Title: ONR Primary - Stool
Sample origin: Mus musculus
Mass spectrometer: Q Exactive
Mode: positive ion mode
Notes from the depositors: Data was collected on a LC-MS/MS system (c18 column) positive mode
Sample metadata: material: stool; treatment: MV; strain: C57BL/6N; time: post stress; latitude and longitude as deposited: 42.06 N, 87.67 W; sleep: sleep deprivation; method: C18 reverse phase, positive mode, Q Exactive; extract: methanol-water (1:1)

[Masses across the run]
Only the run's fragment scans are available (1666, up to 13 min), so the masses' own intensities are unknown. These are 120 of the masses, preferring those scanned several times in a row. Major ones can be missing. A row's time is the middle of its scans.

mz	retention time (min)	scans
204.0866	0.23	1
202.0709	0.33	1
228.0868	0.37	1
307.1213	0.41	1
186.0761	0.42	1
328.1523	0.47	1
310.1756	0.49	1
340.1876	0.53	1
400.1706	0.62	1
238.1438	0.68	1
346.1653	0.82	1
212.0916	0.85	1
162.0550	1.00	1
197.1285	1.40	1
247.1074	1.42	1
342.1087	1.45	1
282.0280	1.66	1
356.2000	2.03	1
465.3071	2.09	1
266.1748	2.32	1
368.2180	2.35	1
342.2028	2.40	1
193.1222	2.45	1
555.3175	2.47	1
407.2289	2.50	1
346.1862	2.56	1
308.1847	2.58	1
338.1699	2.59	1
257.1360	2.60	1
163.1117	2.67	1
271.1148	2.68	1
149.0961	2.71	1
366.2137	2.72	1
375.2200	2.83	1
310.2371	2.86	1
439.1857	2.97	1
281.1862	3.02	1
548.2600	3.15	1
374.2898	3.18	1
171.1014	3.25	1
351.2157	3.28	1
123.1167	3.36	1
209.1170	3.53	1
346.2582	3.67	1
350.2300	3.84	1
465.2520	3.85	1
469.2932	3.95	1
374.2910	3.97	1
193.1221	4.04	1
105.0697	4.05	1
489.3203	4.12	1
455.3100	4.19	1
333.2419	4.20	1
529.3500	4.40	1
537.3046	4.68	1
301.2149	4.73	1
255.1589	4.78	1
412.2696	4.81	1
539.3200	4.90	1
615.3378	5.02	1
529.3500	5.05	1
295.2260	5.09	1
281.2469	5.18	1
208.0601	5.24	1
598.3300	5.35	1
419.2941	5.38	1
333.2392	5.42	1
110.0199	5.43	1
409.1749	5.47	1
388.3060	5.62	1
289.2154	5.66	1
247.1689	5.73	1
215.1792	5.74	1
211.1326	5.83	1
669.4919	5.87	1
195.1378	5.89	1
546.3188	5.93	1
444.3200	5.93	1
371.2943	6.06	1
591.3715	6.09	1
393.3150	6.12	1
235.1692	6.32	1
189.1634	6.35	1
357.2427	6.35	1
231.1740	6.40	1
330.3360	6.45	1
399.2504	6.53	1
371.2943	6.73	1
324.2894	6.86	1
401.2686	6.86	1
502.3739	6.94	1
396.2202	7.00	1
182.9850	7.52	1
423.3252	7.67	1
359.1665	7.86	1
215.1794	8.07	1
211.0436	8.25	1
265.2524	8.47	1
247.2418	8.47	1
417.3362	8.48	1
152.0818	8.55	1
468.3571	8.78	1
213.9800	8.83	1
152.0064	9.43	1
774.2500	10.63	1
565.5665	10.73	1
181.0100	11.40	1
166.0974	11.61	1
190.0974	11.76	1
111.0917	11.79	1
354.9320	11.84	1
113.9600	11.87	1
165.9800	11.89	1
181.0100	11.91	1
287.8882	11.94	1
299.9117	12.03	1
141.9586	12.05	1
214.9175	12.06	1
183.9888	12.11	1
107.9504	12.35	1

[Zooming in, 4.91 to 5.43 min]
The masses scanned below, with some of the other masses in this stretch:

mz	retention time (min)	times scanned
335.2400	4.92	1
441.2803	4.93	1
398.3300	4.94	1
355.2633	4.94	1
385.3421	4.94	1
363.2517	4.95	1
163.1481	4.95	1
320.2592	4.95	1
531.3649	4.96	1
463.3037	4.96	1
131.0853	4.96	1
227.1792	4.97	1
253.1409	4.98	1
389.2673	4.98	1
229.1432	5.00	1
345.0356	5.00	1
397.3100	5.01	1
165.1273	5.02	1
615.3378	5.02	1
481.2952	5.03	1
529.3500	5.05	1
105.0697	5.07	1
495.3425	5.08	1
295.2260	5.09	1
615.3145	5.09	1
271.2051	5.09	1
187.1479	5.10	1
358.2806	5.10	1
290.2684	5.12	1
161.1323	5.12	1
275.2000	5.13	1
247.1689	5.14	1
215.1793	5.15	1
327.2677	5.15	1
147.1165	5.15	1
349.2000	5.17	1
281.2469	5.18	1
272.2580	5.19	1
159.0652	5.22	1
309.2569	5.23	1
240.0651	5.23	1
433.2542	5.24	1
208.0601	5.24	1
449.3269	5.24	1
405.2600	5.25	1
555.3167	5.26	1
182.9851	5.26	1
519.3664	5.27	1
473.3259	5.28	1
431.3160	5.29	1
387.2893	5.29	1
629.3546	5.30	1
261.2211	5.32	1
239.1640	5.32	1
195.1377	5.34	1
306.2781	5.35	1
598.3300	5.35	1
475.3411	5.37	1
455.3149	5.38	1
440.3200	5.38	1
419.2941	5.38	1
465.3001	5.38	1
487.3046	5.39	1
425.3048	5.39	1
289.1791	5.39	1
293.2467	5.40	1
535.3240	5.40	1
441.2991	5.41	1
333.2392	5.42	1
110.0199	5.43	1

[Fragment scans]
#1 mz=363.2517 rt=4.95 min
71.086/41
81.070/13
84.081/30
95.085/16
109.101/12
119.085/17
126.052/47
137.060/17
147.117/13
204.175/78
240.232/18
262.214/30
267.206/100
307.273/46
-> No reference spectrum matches. No confident formula. Low-mass fragments fit 147.117 C11H15+, 119.085 C9H11+, 109.101 C8H13+, 95.085 C7H11+, 84.081 C5H10N+, 81.070 C6H9+, 71.086 C5H11+.

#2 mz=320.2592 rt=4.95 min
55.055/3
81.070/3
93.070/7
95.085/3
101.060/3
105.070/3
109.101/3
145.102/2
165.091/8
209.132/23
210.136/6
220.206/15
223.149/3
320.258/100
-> Ion C20H34NO2+, likely [M+H]+ of C20H33NO2; structure open. (p = 0.78).
Ranked candidates for C20H33NO2 [M+H]+: CC=C(C)C(=O)OC1CC2CCCC3CCCC(C)(C1CC)N32 (in silico) 0.15; something else 0.85
Fragment ions: m/z 55.055 C4H7+; m/z 81.070 C6H9+; m/z 93.070 C7H9+; m/z 95.085 C7H11+; m/z 101.060 C5H9O2+; m/z 105.070 C8H9+; m/z 109.101 C8H13+; m/z 145.102 C11H13+; m/z 165.091 C10H13O2+; m/z 220.206 C15H26N+; m/z 320.258 C20H34NO2+ precursor

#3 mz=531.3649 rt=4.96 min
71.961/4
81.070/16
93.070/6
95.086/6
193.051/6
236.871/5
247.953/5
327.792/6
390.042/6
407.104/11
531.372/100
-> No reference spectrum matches. No confident formula. Low-mass fragments fit 95.086 C7H11+, 93.070 C7H9+, 81.070 C6H9+.

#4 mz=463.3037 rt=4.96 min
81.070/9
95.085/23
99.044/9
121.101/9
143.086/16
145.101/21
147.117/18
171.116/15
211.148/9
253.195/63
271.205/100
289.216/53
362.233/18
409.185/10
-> Ion C27H43O6+, likely [M+H]+ of C27H42O6; structure open. This scan alone may not settle the call. (p = 0.81).
Fragment ions: m/z 81.070 C6H9+; m/z 95.085 C7H11+; m/z 99.044 C5H7O2+; m/z 121.101 C9H13+; m/z 143.086 C11H11+; m/z 145.101 C11H13+; m/z 147.117 C11H15+; m/z 171.116 C13H15+; m/z 211.148 C16H19+; m/z 253.195 C19H25+; m/z 271.205 C19H27O+; m/z 289.216 C19H29O2+

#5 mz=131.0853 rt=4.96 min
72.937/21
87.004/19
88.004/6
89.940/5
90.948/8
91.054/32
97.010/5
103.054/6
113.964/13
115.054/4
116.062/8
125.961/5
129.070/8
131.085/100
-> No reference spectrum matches. No confident formula. Precursor loses C2H4 to 103.054. Low-mass fragments fit 129.070 C10H9+, 115.054 C9H7+, 103.054 C8H7+, 91.054 C7H7+.

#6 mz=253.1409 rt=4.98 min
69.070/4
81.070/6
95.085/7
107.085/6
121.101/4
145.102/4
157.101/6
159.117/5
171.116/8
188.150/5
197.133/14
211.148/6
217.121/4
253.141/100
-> Tentative composition C12H22NaO4+. This scan alone may not settle the call. (p = 0.86).
Fragment ions: m/z 69.070 C5H9+; m/z 81.070 C6H9+; m/z 95.085 C7H11+; m/z 107.085 C8H11+; m/z 121.101 C9H13+; m/z 145.102 C11H13+; m/z 157.101 C12H13+; m/z 159.117 C12H15+; m/z 253.141 C12H22NaO4+ precursor

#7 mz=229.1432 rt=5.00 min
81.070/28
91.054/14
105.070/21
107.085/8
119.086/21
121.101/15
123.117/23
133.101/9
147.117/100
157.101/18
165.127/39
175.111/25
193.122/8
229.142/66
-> Probably FA 12:2;O2, C12H20O4, as [M+H]+. (p = 0.77).
Fragment ions: m/z 81.070 C6H9+; m/z 91.054 C7H7+; m/z 105.070 C8H9+; m/z 107.085 C8H11+; m/z 119.086 C9H11+; m/z 121.101 C9H13+; m/z 123.117 C9H15+; m/z 133.101 C10H13+; m/z 147.117 C11H15+; m/z 157.101 C12H13+; m/z 165.127 C11H17O+ (CH2O2 + H2O lost); m/z 175.111 C12H15O+ (3 H2O lost); m/z 193.122 C12H17O2+ (2 H2O lost); m/z 229.142 C12H21O4+ precursor

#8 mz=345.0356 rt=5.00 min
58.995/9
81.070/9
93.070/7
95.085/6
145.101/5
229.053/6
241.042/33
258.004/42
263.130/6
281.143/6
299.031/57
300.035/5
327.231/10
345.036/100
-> Ion C16H13N2O3S2+, likely [M+H]+ of C16H12N2O3S2; structure open. (p = 0.89).
Ranked candidates for C16H12N2O3S2 [M+H]+: O=C(O)C1CSC(C2=NC3=CC(C=c4cc(O)ccc4=C3)S2)=N1 0.08; COc1ccc2c(ccc3nc(C4=NC(C(=O)O)CS4)sc32)c1 (in silico) 0.05; something else 0.87
Fragment ions: m/z 58.995 C2H3S+; m/z 241.042 C13H9N2OS+; m/z 258.004 C13H8NOS2+ (C3H5NO2 lost); m/z 299.031 C15H11N2OS2+ (CH2O2 lost); m/z 345.036 C16H13N2O3S2+ precursor

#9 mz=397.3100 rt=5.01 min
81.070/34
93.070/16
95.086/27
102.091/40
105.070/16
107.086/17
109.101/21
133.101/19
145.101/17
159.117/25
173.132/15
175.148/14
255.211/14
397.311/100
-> Composition C27H41O2+; not identified further. (p = 1.00). Class: Steroids and steroid derivatives.
Ranked candidates: 3beta,7alpha-Dihydroxy-5-cholestenoate, CC(CCCC(C)C1CCC2C3C(O)C=C4CC(O)CCC4(C)C3CCC12C)C(=O)O as [M+H-2H2O]+ 0.22; CC(CCCC(C)C1CCC2C3C=CC4=CC(O)CCC4(C)C3CCC12C)C(=O)O as [M+H-H2O]+ 0.04; 3beta,4beta-dihydroxycholest-5-en-26-oate, CC(CCCC(C)C1CCC2C3CC=C4C(O)C(O)CCC4(C)C3CCC12C)C(=O)O as [M+H-2H2O]+ 0.04; something else 0.70
Fragment ions: m/z 81.070 C6H9+; m/z 93.070 C7H9+; m/z 95.086 C7H11+; m/z 105.070 C8H9+; m/z 107.086 C8H11+; m/z 109.101 C8H13+; m/z 133.101 C10H13+; m/z 145.101 C11H13+; m/z 159.117 C12H15+; m/z 173.132 C13H17+; m/z 175.148 C13H19+; m/z 255.211 C19H27+; m/z 397.311 C27H41O2+ precursor

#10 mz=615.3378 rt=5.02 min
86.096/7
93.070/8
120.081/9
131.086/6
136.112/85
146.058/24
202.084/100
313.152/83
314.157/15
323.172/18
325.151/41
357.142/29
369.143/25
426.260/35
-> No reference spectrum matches. No confident formula. Low-mass fragments fit 136.112 C9H14N+, 131.086 C10H11+, 120.081 C8H10N+, 93.070 C7H9+, 86.096 C5H12N+.

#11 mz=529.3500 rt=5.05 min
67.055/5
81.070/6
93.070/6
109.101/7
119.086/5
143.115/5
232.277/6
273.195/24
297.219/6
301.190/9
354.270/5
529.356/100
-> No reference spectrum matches. No confident formula. Low-mass fragments fit 119.086 C9H11+, 109.101 C8H13+, 93.070 C7H9+, 81.070 C6H9+, 67.055 C5H7+.

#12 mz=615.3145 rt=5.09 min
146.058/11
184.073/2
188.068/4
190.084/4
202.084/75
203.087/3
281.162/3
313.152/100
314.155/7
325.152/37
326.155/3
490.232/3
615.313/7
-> Likely Urobilinogen, CCC1=C(C)C(Cc2[nH]c(Cc3[nH]c(CC4NC(=O)C(C)=C4CC)c(C)c3CCC(=O)O)c(CCC(=O)O)c2C)NC1=O (C33H44N4O6, [M+Na]+). (p = 0.74). Class: Tetrapyrroles and derivatives.
Ranked candidates for C33H44N4O6 [M+Na]+: Urobilinogen, CCC1=C(C)C(Cc2[nH]c(Cc3[nH]c(CC4NC(=O)C(C)=C4CC)c(C)c3CCC(=O)O)c(CCC(=O)O)c2C)NC1=O 0.74; CCC1=C(C)C(Cc2[nH]c(Cc3[nH]c(CC4NC(=O)C(CC)=C4C)c(C)c3CCC(=O)O)c(CCC(=O)O)c2C)NC1=O 0.08; something else 0.18
Fragment ions: m/z 146.058 C7H9NNaO+; m/z 202.084 C10H13NNaO2+; m/z 615.313 C33H44N4NaO6+ precursor

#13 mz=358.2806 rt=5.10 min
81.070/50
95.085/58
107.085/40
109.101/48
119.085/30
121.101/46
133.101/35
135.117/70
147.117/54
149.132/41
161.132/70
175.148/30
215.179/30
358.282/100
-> Tentative composition C24H37O2+. The selected precursor is its M+1 isotope peak. (p = 0.78)

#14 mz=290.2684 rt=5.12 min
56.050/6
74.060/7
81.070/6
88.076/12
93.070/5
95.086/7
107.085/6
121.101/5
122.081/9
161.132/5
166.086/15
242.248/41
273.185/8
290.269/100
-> Tentative composition C16H36NO3+. (p = 0.72).
Ranked candidates for C16H32O3 [M+NH4]+: 16-hydroxypalmitic acid, O=C(O)CCCCCCCCCCCCCCCO 0.20; hydroxyhexadecanoate, CCCCCCCCCCCCCCC(O)C(=O)O 0.03; something else 0.77
Fragment ions: m/z 56.050 C3H6N+; m/z 74.060 C3H8NO+; m/z 81.070 C6H9+; m/z 88.076 C4H10NO+; m/z 93.070 C7H9+; m/z 95.086 C7H11+; m/z 107.085 C8H11+; m/z 121.101 C9H13+; m/z 122.081 C4H12NO3+; m/z 242.248 C15H32NO+ (CH4O2 lost); m/z 290.269 C16H36NO3+ precursor

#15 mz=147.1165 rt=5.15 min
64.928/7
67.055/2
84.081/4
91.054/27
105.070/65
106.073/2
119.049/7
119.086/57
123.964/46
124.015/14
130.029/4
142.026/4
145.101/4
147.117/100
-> Tentative composition C11H15+. (p = 0.89).
Fragment ions: m/z 91.054 C7H7+ (C4H8 lost); m/z 105.070 C8H9+ (C3H6 lost); m/z 119.086 C9H11+ (C2H4 lost); m/z 147.117 C11H15+ precursor

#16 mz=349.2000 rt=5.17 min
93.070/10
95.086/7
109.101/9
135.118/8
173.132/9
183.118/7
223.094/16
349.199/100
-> Tentative composition C20H29O5+. (p = 0.63).
Ranked candidates for C20H28O5 [M+H]+: C=CCCC(C)(O)C(CCC1(C)OC1CO)OC(=O)c1ccccc1 0.12; something else 0.88
Fragment ions: m/z 93.070 C7H9+; m/z 95.086 C7H11+; m/z 109.101 C8H13+; m/z 173.132 C13H17+; m/z 183.118 C14H15+; m/z 349.199 C20H29O5+ precursor

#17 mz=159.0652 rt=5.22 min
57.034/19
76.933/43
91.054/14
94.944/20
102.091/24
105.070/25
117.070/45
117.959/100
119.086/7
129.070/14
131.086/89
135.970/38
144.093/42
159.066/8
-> Likely inorganic or metal-containing ion. This scan alone may not settle the call. (p = 0.78)

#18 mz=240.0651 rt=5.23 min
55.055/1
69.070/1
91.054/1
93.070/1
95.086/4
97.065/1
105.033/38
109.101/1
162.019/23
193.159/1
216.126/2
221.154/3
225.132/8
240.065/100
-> Ion C14H10NO3+, likely [M+H]+ of C14H9NO3; structure open. This scan alone may not settle the call. (p = 0.84).
Ranked candidates: 6-Benzoyl-2(3H)-benzoxazolone, O=C(c1ccccc1)c1ccc2nc(O)oc2c1 as [M+H]+ 0.30; Benzoylpas, O=C(Nc1ccc(C(=O)O)c(O)c1)c1ccccc1 as [M+H-H2O]+ 0.22; (2-cyanatophenyl) benzoate, N#COc1ccccc1OC(=O)c1ccccc1 as [M+H]+ 0.03; something else 0.45
Fragment ions: m/z 105.033 C7H5O+; m/z 240.065 C14H10NO3+ precursor

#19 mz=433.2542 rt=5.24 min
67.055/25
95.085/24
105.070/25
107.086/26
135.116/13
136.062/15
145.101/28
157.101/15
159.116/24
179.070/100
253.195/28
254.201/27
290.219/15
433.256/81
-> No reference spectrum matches. No confident formula. Low-mass fragments fit 159.116 C12H15+, 157.101 C12H13+, 145.101 C11H13+, 136.062 C5H6N5+, 135.116 C10H15+, 107.086 C8H11+, 105.070 C8H9+, 95.085 C7H11+, 67.055 C5H7+.

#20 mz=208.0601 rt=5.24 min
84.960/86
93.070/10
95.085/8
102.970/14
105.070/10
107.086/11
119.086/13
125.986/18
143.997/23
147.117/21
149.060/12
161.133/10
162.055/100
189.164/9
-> Ion C10H10NO4+, likely [M+H]+ of C10H9NO4; structure open. Some main peaks are unassigned, so the spectrum may be mixed.

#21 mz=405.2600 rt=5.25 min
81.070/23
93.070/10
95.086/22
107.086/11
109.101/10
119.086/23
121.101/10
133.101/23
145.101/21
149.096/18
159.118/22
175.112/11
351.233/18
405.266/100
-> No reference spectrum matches. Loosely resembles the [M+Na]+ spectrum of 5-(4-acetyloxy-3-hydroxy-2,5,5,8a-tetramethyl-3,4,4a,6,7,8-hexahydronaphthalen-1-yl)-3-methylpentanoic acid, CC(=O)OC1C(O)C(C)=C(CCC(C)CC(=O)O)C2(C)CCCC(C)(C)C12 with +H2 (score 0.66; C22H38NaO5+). No confident formula. Low-mass fragments fit 149.096 C10H13O+, 145.101 C11H13+, 133.101 C10H13+, 121.101 C9H13+, 119.086 C9H11+, 109.101 C8H13+, 107.086 C8H11+, 95.086 C7H11+, 93.070 C7H9+, 81.070 C6H9+.

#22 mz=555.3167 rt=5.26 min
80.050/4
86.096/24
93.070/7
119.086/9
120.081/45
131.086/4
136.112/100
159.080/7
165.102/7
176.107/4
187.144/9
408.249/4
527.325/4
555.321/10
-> Tentative composition C30H43N4O6+. (p = 0.59).
Fragment ions: m/z 86.096 C5H12N+; m/z 93.070 C7H9+; m/z 119.086 C9H11+; m/z 120.081 C8H10N+; m/z 136.112 C9H14N+; m/z 159.080 C11H11O+; m/z 165.102 C9H13N2O+; m/z 187.144 C9H19N2O2+; m/z 555.321 C30H43N4O6+ precursor

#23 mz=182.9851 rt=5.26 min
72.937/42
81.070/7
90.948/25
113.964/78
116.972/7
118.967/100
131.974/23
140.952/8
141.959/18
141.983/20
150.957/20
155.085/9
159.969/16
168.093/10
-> Likely inorganic or metal-containing ion. (p = 0.80)

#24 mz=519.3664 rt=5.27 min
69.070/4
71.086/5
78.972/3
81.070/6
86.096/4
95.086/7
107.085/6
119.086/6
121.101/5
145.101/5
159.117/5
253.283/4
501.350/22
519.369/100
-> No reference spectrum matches. No confident formula. Low-mass fragments fit 159.117 C12H15+, 145.101 C11H13+, 121.101 C9H13+, 119.086 C9H11+, 107.085 C8H11+, 95.086 C7H11+, 86.096 C5H12N+, 81.070 C6H9+, 71.086 C5H11+, 69.070 C5H9+.

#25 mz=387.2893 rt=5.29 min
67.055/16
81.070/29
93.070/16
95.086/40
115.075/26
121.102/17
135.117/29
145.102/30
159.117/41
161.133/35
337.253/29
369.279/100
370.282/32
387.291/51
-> [M+H-2H2O]+ of C25H42O5; probably COC(=O)CCC(C)C1CCC2C3C(O)C(O)C4CC(O)CCC4(C)C3CCC12C or a near isomer. (p = 0.81). Class: Steroids and steroid derivatives.
Ranked candidates: COC(=O)CCC(C)C1CCC2C3C(O)C(O)C4CC(O)CCC4(C)C3CCC12C as [M+H-2H2O]+ 0.22; COC(=O)CCC(C)C1CCC2C3C(O)CC4(O)CC(O)CCC4(C)C3CCC12C as [M+H-2H2O]+ 0.08; COC(=O)CCC(C)C1CCC2C3CC(=O)C4CC(O)CCC4(C)C3CCC12C as [M+H-H2O]+ 0.04; something else 0.66
Fragment ions: m/z 67.055 C5H7+; m/z 81.070 C6H9+; m/z 93.070 C7H9+; m/z 95.086 C7H11+; m/z 115.075 C6H11O2+; m/z 121.102 C9H13+; m/z 135.117 C10H15+; m/z 145.102 C11H13+; m/z 159.117 C12H15+; m/z 161.133 C12H17+; m/z 337.253 C24H33O+; m/z 369.279 C25H37O2+ (H2O lost); m/z 387.291 C25H39O3+ precursor

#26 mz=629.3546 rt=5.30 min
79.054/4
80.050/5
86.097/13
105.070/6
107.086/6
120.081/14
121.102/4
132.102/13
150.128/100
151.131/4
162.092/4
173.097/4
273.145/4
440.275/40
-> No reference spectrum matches. No confident formula. Low-mass fragments fit 150.128 C10H16N+, 132.102 C6H14NO2+, 120.081 C8H10N+, 107.086 C8H11+, 105.070 C8H9+, 86.097 C5H12N+, 80.050 C5H6N+.

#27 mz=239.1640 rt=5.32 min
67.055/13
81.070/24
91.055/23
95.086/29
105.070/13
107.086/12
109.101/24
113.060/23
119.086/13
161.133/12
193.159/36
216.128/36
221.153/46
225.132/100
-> Ion C14H23O3+, likely [M+H]+ of C14H22O3; structure open. (p = 0.82).
Ranked candidates for C14H22O3 [M+H]+: 3,4-Dimethyl-5-pentyl-2-furanpropanoic acid, CCCCCc1oc(CCC(=O)O)c(C)c1C 0.43; something else 0.57
Fragment ions: m/z 67.055 C5H7+; m/z 81.070 C6H9+; m/z 91.055 C7H7+; m/z 95.086 C7H11+; m/z 105.070 C8H9+; m/z 107.086 C8H11+; m/z 109.101 C8H13+; m/z 113.060 C6H9O2+; m/z 119.086 C9H11+; m/z 161.133 C12H17+ (C2H6O3 lost); m/z 193.159 C13H21O+ (CH2O2 lost); m/z 221.153 C14H21O2+ (H2O lost)

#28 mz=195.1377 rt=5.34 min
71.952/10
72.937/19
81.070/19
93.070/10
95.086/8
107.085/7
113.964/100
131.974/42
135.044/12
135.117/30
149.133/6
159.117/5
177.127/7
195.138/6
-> Ion C12H19O2+, likely [M+H]+ of C12H18O2; structure open. Some main peaks are unassigned, so the spectrum may be mixed.

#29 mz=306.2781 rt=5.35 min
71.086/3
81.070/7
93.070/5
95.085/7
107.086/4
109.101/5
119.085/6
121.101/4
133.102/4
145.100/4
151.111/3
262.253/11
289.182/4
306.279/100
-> Tentative composition C20H36NO+. (p = 0.86).
Fragment ions: m/z 71.086 C5H11+; m/z 81.070 C6H9+; m/z 93.070 C7H9+; m/z 95.085 C7H11+; m/z 107.086 C8H11+; m/z 109.101 C8H13+; m/z 119.085 C9H11+; m/z 121.101 C9H13+; m/z 133.102 C10H13+; m/z 145.100 C11H13+; m/z 151.111 C10H15O+; m/z 262.253 C18H32N+ (C2H4O lost); m/z 306.279 C20H36NO+ precursor

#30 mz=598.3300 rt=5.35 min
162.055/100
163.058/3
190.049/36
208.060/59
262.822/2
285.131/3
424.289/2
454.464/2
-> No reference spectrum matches. Formula candidates: C33H48N3O5S+ 0.20.

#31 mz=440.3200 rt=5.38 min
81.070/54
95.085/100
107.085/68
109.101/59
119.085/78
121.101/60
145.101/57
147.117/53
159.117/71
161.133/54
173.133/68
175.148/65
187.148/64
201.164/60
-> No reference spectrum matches. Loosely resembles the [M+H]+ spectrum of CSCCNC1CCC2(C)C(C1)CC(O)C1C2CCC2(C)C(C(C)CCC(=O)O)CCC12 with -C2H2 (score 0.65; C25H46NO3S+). Formula candidates: C21H46NO8+ 0.47; C25H46NO3S+ 0.38. Low-mass fragments fit 173.133 C13H17+, 161.133 C12H17+, 159.117 C12H15+, 147.117 C11H15+, 145.101 C11H13+, 121.101 C9H13+, 119.085 C9H11+, 109.101 C8H13+, 107.085 C8H11+, 95.085 C7H11+, 81.070 C6H9+.

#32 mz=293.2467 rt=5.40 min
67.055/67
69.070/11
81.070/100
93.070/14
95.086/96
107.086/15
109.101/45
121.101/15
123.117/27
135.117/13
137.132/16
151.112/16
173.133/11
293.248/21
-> A weak lead: FA 18:3 methyl ester, C19H32O2, [M+H]+. (p = 0.84).
Fragment ions: m/z 67.055 C5H7+; m/z 69.070 C5H9+; m/z 81.070 C6H9+; m/z 93.070 C7H9+; m/z 95.086 C7H11+; m/z 107.086 C8H11+; m/z 109.101 C8H13+; m/z 121.101 C9H13+; m/z 123.117 C9H15+; m/z 135.117 C10H15+; m/z 137.132 C10H17+; m/z 151.112 C10H15O+; m/z 293.248 C19H33O2+ precursor

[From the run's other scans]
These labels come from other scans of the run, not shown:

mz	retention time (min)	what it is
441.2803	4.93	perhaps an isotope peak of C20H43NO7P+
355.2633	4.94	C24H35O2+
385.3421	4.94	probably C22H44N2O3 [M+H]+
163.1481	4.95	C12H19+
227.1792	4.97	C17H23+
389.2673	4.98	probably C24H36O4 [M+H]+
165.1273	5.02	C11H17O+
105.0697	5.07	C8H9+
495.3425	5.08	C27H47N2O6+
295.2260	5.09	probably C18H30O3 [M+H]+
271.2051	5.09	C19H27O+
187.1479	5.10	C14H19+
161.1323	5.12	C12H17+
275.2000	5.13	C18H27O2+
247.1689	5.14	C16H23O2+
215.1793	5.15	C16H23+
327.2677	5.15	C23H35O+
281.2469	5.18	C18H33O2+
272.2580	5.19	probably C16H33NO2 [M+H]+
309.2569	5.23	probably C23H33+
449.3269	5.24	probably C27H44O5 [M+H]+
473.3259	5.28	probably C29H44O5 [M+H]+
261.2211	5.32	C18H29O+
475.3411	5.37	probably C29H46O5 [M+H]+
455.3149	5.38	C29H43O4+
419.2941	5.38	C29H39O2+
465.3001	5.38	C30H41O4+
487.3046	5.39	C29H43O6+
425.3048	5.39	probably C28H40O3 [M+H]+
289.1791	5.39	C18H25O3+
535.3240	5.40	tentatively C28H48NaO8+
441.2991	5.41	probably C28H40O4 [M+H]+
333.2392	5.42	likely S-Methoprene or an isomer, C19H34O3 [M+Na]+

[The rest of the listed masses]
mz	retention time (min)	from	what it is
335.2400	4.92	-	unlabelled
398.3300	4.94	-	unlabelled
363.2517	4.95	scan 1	unlabelled
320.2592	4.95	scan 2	probably C20H33NO2 [M+H]+
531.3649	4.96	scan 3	unlabelled
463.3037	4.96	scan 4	probably C27H42O6 [M+H]+
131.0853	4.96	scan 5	unlabelled
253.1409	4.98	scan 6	tentatively C12H22NaO4+
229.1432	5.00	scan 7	likely FA 12:2;O2, C12H20O4 [M+H]+
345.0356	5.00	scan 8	probably C16H12N2O3S2 [M+H]+
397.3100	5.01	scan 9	C27H41O2+
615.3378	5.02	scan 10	unlabelled
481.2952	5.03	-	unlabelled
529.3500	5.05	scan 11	unlabelled
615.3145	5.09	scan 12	likely Urobilinogen, C33H44N4O6 [M+Na]+
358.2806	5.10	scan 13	perhaps an isotope peak of C24H37O2+
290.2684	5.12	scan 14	tentatively C16H36NO3+
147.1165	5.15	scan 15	tentatively C11H15+
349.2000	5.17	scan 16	tentatively C20H29O5+
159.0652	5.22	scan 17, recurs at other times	probably an inorganic or metal-containing ion (perhaps background, or a peak's tail)
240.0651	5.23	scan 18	probably C14H9NO3 [M+H]+
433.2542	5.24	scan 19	unlabelled
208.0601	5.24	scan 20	probably C10H9NO4 [M+H]+ (the spectrum may be mixed)
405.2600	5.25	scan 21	unlabelled
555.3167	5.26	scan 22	tentatively C30H43N4O6+
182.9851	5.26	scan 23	probably an inorganic or metal-containing ion
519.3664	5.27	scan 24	unlabelled
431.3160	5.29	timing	probably [M+H-H2O]+ of the molecule that gives 449.3269 (C27H44O5)
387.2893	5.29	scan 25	likely COC(=O)CCC(C)C1CCC2C3C(O)C(O)C4CC(O)CCC4(C)C3CCC12C or an isomer, C25H42O5 [M+H-2H2O]+
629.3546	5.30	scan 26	unlabelled
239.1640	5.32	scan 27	probably C14H22O3 [M+H]+
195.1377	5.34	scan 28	probably C12H18O2 [M+H]+ (the spectrum may be mixed)
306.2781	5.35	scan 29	tentatively C20H36NO+
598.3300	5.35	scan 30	unlabelled
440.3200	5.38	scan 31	unlabelled
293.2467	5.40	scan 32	tentatively FA 18:3 methyl ester, C19H32O2 [M+H]+
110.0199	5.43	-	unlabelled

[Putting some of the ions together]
- At 5.24 min, 2 masses probably come from one molecule, C27H44O5: 449.3269 [M+H]+ and 431.3160 [M+H-H2O]+.